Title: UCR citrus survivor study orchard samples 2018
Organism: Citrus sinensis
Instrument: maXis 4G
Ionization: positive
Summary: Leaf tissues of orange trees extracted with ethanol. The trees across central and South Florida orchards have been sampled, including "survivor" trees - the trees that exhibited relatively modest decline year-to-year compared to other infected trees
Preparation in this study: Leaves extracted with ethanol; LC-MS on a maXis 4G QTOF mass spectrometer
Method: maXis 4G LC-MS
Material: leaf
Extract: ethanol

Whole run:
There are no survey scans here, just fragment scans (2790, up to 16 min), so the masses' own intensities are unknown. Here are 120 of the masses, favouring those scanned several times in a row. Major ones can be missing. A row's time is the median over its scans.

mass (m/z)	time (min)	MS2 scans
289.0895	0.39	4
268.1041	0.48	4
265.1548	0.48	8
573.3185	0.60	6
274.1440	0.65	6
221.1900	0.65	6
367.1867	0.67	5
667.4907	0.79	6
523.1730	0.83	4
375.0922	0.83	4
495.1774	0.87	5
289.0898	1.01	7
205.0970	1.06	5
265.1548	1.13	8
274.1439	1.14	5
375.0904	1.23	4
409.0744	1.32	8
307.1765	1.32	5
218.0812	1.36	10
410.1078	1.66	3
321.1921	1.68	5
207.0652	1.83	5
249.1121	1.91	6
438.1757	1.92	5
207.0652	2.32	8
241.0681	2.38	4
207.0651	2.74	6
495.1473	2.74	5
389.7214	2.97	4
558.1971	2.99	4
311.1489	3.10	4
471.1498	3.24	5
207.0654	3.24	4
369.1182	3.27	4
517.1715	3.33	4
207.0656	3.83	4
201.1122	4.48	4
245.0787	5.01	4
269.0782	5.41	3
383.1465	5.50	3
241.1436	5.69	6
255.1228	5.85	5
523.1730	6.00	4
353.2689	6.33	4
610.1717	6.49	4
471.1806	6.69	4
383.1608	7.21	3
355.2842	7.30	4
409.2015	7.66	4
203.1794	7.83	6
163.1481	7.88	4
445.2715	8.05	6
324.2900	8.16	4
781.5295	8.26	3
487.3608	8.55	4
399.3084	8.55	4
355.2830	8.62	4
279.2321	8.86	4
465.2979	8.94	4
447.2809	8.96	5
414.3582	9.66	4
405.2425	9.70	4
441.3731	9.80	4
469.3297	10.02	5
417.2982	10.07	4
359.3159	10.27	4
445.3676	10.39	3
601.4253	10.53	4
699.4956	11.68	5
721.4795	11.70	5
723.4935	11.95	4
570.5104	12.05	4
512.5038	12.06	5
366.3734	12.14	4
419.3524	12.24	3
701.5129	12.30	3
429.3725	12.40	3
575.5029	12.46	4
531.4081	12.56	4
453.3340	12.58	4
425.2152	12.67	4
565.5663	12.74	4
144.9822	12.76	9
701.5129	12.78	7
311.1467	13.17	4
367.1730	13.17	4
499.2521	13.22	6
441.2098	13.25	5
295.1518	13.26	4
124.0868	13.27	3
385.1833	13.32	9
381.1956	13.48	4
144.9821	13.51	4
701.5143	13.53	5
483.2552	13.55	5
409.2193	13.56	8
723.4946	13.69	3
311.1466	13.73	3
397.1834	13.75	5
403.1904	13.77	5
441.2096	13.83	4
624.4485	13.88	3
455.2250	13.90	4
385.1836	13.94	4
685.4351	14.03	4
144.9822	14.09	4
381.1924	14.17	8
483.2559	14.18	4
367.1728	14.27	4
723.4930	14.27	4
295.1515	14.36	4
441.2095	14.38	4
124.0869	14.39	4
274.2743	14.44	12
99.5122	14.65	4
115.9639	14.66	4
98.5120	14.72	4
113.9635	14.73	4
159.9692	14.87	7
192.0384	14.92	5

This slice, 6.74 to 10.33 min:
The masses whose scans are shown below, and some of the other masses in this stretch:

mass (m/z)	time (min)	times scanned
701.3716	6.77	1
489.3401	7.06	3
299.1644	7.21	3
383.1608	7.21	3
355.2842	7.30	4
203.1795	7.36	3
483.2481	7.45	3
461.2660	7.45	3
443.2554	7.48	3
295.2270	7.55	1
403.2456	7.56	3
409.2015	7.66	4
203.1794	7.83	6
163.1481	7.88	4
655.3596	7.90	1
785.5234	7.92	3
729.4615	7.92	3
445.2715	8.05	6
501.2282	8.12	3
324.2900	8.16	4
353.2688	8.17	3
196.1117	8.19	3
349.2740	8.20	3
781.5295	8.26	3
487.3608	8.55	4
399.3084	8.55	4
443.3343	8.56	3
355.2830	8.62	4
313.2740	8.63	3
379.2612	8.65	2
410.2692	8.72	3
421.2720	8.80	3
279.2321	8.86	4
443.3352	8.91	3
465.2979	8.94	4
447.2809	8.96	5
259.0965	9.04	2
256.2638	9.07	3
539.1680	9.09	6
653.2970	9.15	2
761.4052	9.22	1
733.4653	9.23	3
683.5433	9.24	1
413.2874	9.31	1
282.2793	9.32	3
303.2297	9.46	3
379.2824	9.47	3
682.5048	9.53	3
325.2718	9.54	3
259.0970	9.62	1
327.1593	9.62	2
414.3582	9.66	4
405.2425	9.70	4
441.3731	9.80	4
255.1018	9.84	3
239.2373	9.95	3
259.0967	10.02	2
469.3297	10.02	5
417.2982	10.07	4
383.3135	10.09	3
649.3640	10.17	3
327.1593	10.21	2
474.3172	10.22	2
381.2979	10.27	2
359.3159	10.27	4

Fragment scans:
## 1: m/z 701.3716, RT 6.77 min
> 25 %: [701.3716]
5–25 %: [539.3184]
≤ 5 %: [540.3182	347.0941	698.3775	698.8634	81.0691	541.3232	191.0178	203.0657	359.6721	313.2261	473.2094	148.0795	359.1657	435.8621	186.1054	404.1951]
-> Ion formula probably C33H58NaO14+.
Assigned peaks:
- 81.0691 C6H9+
- 191.0178 C6H7O7+
- 347.0941 C12H20NaO10+
- 539.3184 C27H48NaO9+
- 701.3716 C33H58NaO14+ precursor

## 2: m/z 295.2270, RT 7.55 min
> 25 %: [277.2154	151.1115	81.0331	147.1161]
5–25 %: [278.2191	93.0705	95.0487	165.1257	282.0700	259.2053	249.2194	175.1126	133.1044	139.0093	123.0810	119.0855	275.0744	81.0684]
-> Ion formula C18H31O3+; adduct and structure open.
Assigned peaks:
- 81.0331 C5H5O+
- 93.0705 C7H9+
- 95.0487 C6H7O+
- 119.0855 C9H11+
- 123.0810 C8H11O+
- 147.1161 C11H15+
- 151.1115 C10H15O+
- 259.2053 C18H27O+
- 277.2154 C18H29O2+

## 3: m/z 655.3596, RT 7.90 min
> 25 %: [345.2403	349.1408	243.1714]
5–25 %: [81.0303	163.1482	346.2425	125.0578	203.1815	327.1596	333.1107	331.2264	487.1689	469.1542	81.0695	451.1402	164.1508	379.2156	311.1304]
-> Small ions: 163.1482 C12H19+, 81.0695 C6H9+. Formula: undetermined. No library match.

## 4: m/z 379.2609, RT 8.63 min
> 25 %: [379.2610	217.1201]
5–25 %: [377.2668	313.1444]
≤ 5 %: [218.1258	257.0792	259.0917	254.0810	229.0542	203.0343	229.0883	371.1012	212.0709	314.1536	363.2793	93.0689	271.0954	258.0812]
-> Ion formula C24H36NaO2+; adduct and structure open. Another ion of the same compound would help confirm this.
Assigned peaks:
- 217.1201 C12H18NaO2+
- 379.2610 C24H36NaO2+ precursor

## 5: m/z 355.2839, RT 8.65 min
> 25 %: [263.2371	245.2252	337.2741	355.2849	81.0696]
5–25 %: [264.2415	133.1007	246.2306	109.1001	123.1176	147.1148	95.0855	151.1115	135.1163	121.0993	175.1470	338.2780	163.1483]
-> C21H38O4, seen as [M+H]+: MG 18:2. The chain is known only by its carbons and double bonds. (monoacylglycerol).
Assigned peaks:
- 81.0696 C6H9+
- 95.0855 C7H11+
- 109.1001 C8H13+
- 123.1176 C9H15+
- 133.1007 C10H13+
- 135.1163 C10H15+
- 151.1115 C10H15O+
- 163.1483 C12H19+
- 175.1470 C13H19+
- 245.2252 C18H29+
- 263.2371 C18H31O+
- 337.2741 C21H37O3+
- 355.2849 C21H39O4+ precursor

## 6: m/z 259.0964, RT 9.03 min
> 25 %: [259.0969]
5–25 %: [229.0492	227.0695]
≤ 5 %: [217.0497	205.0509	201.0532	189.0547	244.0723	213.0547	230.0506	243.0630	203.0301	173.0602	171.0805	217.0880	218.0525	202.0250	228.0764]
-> C15H15O4+; most likely C15H14O4 as [M+H]+. No structure assigned. Class: Coumarins and derivatives.
Chance of each structure for C15H14O4 [M+H]+:
- 24% Xanthoxyletin, COc1c2c(cc3oc(=O)ccc13)OC(C)(C)C=C2
- 7% 5-Methoxyseselin, COc1cc2c(c3oc(=O)ccc13)C=CC(C)(C)O2
- 69% something else
Assigned peaks:
- 171.0805 C12H11O+
- 173.0602 C11H9O2+
- 189.0547 C11H9O3+
- 213.0547 C13H9O3+
- 217.0497 C12H9O4+
- 227.0695 C14H11O3+
- 229.0492 C13H9O4+
- 244.0723 C14H12O4+•
- 259.0969 C15H15O4+ precursor

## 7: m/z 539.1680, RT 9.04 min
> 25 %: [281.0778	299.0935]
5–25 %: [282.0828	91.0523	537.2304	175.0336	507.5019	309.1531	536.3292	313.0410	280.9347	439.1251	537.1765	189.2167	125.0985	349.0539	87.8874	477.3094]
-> Ion formula C30H28NaO8+; adduct and structure open.
Assigned peaks:
- 281.0778 C15H14NaO4+

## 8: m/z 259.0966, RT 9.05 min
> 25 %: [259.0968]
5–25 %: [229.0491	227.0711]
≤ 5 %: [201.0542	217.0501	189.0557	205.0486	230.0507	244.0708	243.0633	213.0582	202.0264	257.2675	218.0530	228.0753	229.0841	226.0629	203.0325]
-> C15H15O4+; most likely C15H14O4 as [M+H]+. No structure assigned. Class: Coumarins and derivatives.
Chance of each structure for C15H14O4 [M+H]+:
- 24% Xanthoxyletin, COc1c2c(cc3oc(=O)ccc13)OC(C)(C)C=C2
- 7% 5-Methoxyseselin, COc1cc2c(c3oc(=O)ccc13)C=CC(C)(C)O2
- 69% something else
Assigned peaks:
- 201.0542 C12H9O3+
- 205.0486 C11H9O4+
- 217.0501 C12H9O4+
- 229.0491 C13H9O4+
- 259.0968 C15H15O4+ precursor

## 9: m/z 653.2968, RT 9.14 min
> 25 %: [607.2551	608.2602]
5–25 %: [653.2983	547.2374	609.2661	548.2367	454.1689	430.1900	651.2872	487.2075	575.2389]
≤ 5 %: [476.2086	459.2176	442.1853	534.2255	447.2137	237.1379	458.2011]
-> C37H41N4O7+; most likely C37H40N4O7 as [M+H]+. No structure assigned. Class: Tetrapyrroles and derivatives.
Assigned peaks:
- 237.1379 C16H17N2+
- 430.1900 C29H24N3O+
- 442.1853 C24H28NO7+
- 459.2176 C30H27N4O+
- 607.2551 C35H35N4O6+
- 653.2983 C37H41N4O7+ precursor

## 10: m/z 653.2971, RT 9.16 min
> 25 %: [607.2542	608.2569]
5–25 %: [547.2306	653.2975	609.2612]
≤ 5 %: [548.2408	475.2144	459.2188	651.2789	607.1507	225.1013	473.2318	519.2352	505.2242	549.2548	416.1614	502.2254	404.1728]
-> C37H41N4O7+; most likely C37H40N4O7 as [M+H]+. No structure assigned. Class: Tetrapyrroles and derivatives.
Assigned peaks:
- 547.2306 C30H33N3O7+•
- 607.2542 C35H35N4O6+
- 653.2975 C37H41N4O7+ precursor

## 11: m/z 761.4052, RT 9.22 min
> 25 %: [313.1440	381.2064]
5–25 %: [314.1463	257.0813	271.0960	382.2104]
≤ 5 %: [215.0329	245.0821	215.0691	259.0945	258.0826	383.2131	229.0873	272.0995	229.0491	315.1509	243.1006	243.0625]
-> Ion formula C48H57O8+; adduct and structure open. Class: Coumarins and derivatives.
Assigned peaks:
- 257.0813 C15H13O4+
- 271.0960 C16H15O4+
- 313.1440 C19H21O4+
- 381.2064 C24H29O4+

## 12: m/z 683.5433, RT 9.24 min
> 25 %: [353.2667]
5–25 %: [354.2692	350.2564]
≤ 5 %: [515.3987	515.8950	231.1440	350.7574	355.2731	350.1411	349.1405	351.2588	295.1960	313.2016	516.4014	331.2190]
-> Ion formula C38H76NaO8+; adduct and structure open.
Assigned peaks:
- 353.2667 C19H38NaO4+

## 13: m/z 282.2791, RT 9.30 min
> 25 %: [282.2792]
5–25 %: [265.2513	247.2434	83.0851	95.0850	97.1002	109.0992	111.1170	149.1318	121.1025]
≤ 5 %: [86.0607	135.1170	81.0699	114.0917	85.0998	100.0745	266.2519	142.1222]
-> C18H36NO+; most likely C18H35NO as [M+H]+. No structure assigned.
Assigned peaks:
- 81.0699 C6H9+
- 83.0851 C6H11+
- 86.0607 C4H8NO+
- 95.0850 C7H11+
- 97.1002 C7H13+
- 111.1170 C8H15+
- 114.0917 C6H12NO+
- 135.1170 C10H15+
- 142.1222 C8H16NO+
- 149.1318 C11H17+
- 265.2513 C18H33O+
- 282.2792 C18H36NO+ precursor

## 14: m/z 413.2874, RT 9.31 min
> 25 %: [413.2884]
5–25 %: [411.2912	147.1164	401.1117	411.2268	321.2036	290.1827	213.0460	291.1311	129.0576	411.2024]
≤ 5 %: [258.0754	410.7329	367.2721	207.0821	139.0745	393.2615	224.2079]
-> Small ions: 147.1164 C11H15+. Formula: undetermined. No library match.

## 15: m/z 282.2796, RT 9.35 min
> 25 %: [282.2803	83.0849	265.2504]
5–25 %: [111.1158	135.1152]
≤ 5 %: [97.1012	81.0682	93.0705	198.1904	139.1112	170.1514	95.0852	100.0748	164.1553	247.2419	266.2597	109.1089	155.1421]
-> Ion formula C18H36NO+; adduct and structure open.
Assigned peaks:
- 83.0849 C6H11+
- 93.0705 C7H9+
- 95.0852 C7H11+
- 97.1012 C7H13+
- 100.0748 C5H10NO+
- 111.1158 C8H15+
- 139.1112 C9H15O+
- 155.1421 C10H19O+
- 247.2419 C18H31+
- 282.2803 C18H36NO+ precursor

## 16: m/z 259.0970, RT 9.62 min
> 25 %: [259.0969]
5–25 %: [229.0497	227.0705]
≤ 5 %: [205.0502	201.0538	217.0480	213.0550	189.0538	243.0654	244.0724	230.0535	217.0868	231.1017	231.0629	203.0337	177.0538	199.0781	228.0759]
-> C15H15O4+; most likely C15H14O4 as [M+H]+. No structure assigned. Class: Coumarins and derivatives.
Chance of each structure for C15H14O4 [M+H]+:
- 24% Xanthoxyletin, COc1c2c(cc3oc(=O)ccc13)OC(C)(C)C=C2
- 7% 5-Methoxyseselin, COc1cc2c(c3oc(=O)ccc13)C=CC(C)(C)O2
- 69% something else
Assigned peaks:
- 177.0538 C10H9O3+
- 189.0538 C11H9O3+
- 201.0538 C12H9O3+
- 203.0337 C11H7O4+
- 205.0502 C11H9O4+
- 213.0550 C13H9O3+
- 227.0705 C14H11O3+
- 229.0497 C13H9O4+
- 231.1017 C14H15O3+
- 243.0654 C14H11O4+
- 244.0724 C14H12O4+•
- 259.0969 C15H15O4+ precursor

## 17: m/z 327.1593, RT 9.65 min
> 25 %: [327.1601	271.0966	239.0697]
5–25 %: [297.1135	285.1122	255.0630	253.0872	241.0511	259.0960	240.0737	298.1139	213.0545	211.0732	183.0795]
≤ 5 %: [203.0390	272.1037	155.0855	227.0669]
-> C20H23O4+; most likely C20H22O4 as [M+H]+. No structure assigned.
Chance of each structure for C20H22O4 [M+H]+:
- 29% Dentatin, C=CC(C)(C)c1c2c(c(OC)c3ccc(=O)oc13)C=CC(C)(C)O2
- 17% C=CC(C)(C)c1c(OC)c2c(c3ccc(=O)oc13)OC(C)(C)C=C2
- 54% something else
Assigned peaks:
- 155.0855 C12H11+
- 183.0795 C13H11O+
- 213.0545 C13H9O3+
- 239.0697 C15H11O3+
- 259.0960 C15H15O4+
- 271.0966 C16H15O4+
- 272.1037 C16H16O4+•
- 285.1122 C17H17O4+
- 327.1601 C20H23O4+ precursor

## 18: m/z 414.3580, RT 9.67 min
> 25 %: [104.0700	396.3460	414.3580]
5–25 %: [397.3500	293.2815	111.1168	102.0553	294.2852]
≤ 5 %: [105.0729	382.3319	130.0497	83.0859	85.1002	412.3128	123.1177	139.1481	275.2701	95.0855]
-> Ion formula C24H48NO4+; adduct and structure open.
Assigned peaks:
- 83.0859 C6H11+
- 102.0553 C4H8NO2+
- 104.0700 C4H10NO2+
- 111.1168 C8H15+
- 130.0497 C5H8NO3+
- 382.3319 C23H44NO3+
- 396.3460 C24H46NO3+
- 414.3580 C24H48NO4+ precursor

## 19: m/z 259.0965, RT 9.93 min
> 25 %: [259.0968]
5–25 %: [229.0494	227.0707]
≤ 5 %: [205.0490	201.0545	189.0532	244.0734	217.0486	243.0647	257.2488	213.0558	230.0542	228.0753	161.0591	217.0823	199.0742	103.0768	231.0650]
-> C15H15O4+; most likely C15H14O4 as [M+H]+. No structure assigned. Class: Coumarins and derivatives.
Chance of each structure for C15H14O4 [M+H]+:
- 24% Xanthoxyletin, COc1c2c(cc3oc(=O)ccc13)OC(C)(C)C=C2
- 7% 5-Methoxyseselin, COc1cc2c(c3oc(=O)ccc13)C=CC(C)(C)O2
- 69% something else
Assigned peaks:
- 161.0591 C10H9O2+
- 199.0742 C13H11O2+
- 201.0545 C12H9O3+
- 205.0490 C11H9O4+
- 217.0486 C12H9O4+
- 227.0707 C14H11O3+
- 229.0494 C13H9O4+
- 231.0650 C13H11O4+
- 243.0647 C14H11O4+
- 244.0734 C14H12O4+•
- 259.0968 C15H15O4+ precursor

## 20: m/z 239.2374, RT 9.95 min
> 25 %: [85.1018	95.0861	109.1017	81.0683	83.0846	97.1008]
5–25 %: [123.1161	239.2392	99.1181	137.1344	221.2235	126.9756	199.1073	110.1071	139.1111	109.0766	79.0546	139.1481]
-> Ion formula C16H31O+; adduct and structure open. Class: Fatty Acyls.
Assigned peaks:
- 79.0546 C6H7+
- 83.0846 C6H11+
- 85.1018 C6H13+
- 95.0861 C7H11+
- 97.1008 C7H13+
- 109.1017 C8H13+
- 123.1161 C9H15+
- 139.1111 C9H15O+
- 139.1481 C10H19+
- 239.2392 C16H31O+ precursor

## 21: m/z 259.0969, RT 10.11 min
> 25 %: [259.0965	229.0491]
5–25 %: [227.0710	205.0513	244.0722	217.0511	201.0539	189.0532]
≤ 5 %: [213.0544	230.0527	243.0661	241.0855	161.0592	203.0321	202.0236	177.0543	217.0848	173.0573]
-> C15H15O4+; most likely C15H14O4 as [M+H]+. No structure assigned. Class: Coumarins and derivatives.
Chance of each structure for C15H14O4 [M+H]+:
- 24% Xanthoxyletin, COc1c2c(cc3oc(=O)ccc13)OC(C)(C)C=C2
- 7% 5-Methoxyseselin, COc1cc2c(c3oc(=O)ccc13)C=CC(C)(C)O2
- 69% something else
Assigned peaks:
- 161.0592 C10H9O2+
- 177.0543 C10H9O3+
- 201.0539 C12H9O3+
- 213.0544 C13H9O3+
- 217.0848 C13H13O3+
- 229.0491 C13H9O4+
- 241.0855 C15H13O3+
- 244.0722 C14H12O4+•
- 259.0965 C15H15O4+ precursor

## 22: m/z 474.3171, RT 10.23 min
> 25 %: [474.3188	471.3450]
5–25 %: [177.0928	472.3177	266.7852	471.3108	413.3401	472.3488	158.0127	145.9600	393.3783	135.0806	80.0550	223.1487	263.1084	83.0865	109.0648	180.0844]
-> Small ions: 135.0806 C9H11O+, 109.0648 C7H9O+. Formula: undetermined. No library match.

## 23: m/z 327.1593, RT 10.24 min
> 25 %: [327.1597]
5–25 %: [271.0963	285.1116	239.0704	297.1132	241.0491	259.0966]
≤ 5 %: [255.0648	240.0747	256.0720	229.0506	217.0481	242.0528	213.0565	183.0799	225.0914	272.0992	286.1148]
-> C20H23O4+; most likely C20H22O4 as [M+H]+. No structure assigned.
Chance of each structure for C20H22O4 [M+H]+:
- 29% Dentatin, C=CC(C)(C)c1c2c(c(OC)c3ccc(=O)oc13)C=CC(C)(C)O2
- 17% C=CC(C)(C)c1c(OC)c2c(c3ccc(=O)oc13)OC(C)(C)C=C2
- 54% something else
Assigned peaks:
- 183.0799 C13H11O+
- 225.0914 C15H13O2+
- 239.0704 C15H11O3+
- 241.0491 C14H9O4+
- 255.0648 C15H11O4+
- 256.0720 C15H12O4+•
- 259.0966 C15H15O4+
- 271.0963 C16H15O4+
- 285.1116 C17H17O4+
- 327.1597 C20H23O4+ precursor

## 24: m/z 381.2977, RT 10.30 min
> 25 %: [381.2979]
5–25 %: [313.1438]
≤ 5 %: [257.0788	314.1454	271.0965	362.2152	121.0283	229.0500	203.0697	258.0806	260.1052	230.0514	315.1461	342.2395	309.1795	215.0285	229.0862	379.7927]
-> Ion formula C21H42NaO4+; adduct and structure open. Another ion of the same compound would help confirm this.

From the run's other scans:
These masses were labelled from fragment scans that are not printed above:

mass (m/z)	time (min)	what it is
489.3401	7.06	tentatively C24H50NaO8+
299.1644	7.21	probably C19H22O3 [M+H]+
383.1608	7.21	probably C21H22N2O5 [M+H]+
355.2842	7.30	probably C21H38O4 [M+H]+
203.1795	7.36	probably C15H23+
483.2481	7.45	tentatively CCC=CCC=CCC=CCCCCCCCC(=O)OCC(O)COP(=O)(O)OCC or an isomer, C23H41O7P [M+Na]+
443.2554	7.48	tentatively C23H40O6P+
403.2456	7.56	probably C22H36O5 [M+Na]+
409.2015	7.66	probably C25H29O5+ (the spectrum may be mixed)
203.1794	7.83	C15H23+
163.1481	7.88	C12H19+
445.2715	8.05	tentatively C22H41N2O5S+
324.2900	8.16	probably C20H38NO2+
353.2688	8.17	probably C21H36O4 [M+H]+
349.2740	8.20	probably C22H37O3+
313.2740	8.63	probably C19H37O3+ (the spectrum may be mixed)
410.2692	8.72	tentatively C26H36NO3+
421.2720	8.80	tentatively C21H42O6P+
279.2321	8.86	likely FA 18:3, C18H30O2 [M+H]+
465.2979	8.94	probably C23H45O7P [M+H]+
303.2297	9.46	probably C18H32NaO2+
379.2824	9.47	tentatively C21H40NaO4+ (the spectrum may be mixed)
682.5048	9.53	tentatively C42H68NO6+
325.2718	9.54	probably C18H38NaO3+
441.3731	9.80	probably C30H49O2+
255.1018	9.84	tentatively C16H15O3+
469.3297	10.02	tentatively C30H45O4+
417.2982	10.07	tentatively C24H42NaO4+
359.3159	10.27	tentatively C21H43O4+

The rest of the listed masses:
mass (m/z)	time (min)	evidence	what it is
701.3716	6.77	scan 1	tentatively C33H58NaO14+
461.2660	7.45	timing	probably [M+H]+ of the molecule that gives 483.2481 (tentatively CCC=CCC=CCC=CCCCCCCCC(=O)OCC(O)COP(=O)(O)OCC or an isomer)
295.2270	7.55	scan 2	C18H31O3+
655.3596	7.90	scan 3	unassigned
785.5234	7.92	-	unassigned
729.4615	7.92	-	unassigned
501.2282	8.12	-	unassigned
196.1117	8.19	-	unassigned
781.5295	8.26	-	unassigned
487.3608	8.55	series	probably a PEG-type polymer or detergent, in a series with steps of C2H4O
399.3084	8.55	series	probably a PEG-type polymer or detergent, in a series with steps of C2H4O
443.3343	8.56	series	probably a PEG-type polymer or detergent, in a series with steps of C2H4O
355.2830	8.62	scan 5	putatively MG 18:2, C21H38O4 [M+H]+, though it lies in a PEG-type series
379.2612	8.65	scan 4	probably C24H36NaO2+
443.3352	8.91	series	probably a PEG-type polymer or detergent, in a series with steps of C2H4O
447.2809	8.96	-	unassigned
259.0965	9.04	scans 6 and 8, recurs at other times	probably C15H14O4 [M+H]+ (perhaps background, or a peak's tail)
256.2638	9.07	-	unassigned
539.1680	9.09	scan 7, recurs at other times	C30H28NaO8+ (perhaps background, or a peak's tail)
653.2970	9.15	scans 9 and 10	probably C37H40N4O7 [M+H]+
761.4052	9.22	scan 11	C48H57O8+
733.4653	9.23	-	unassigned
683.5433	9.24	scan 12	C38H76NaO8+
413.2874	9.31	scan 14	unassigned
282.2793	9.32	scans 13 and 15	probably C18H35NO [M+H]+
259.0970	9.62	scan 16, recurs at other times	probably C15H14O4 [M+H]+ (perhaps background, or a peak's tail)
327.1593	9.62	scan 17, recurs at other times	probably C20H22O4 [M+H]+ (perhaps background, or a peak's tail)
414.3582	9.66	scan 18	C24H48NO4+
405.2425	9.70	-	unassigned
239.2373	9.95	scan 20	C16H31O+
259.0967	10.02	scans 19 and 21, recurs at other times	probably C15H14O4 [M+H]+ (perhaps background, or a peak's tail)
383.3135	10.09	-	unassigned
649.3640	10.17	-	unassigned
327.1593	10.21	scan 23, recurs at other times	probably C20H22O4 [M+H]+ (perhaps background, or a peak's tail)
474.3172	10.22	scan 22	unassigned
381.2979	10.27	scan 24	probably C21H42NaO4+

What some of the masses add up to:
- At 7.45 min, 2 masses probably come from one molecule, tentatively CCC=CCC=CCC=CCCCCCCCC(=O)OCC(O)COP(=O)(O)OCC or an isomer (C23H41O7P): 483.2481 [M+Na]+ and 461.2660 [M+H]+.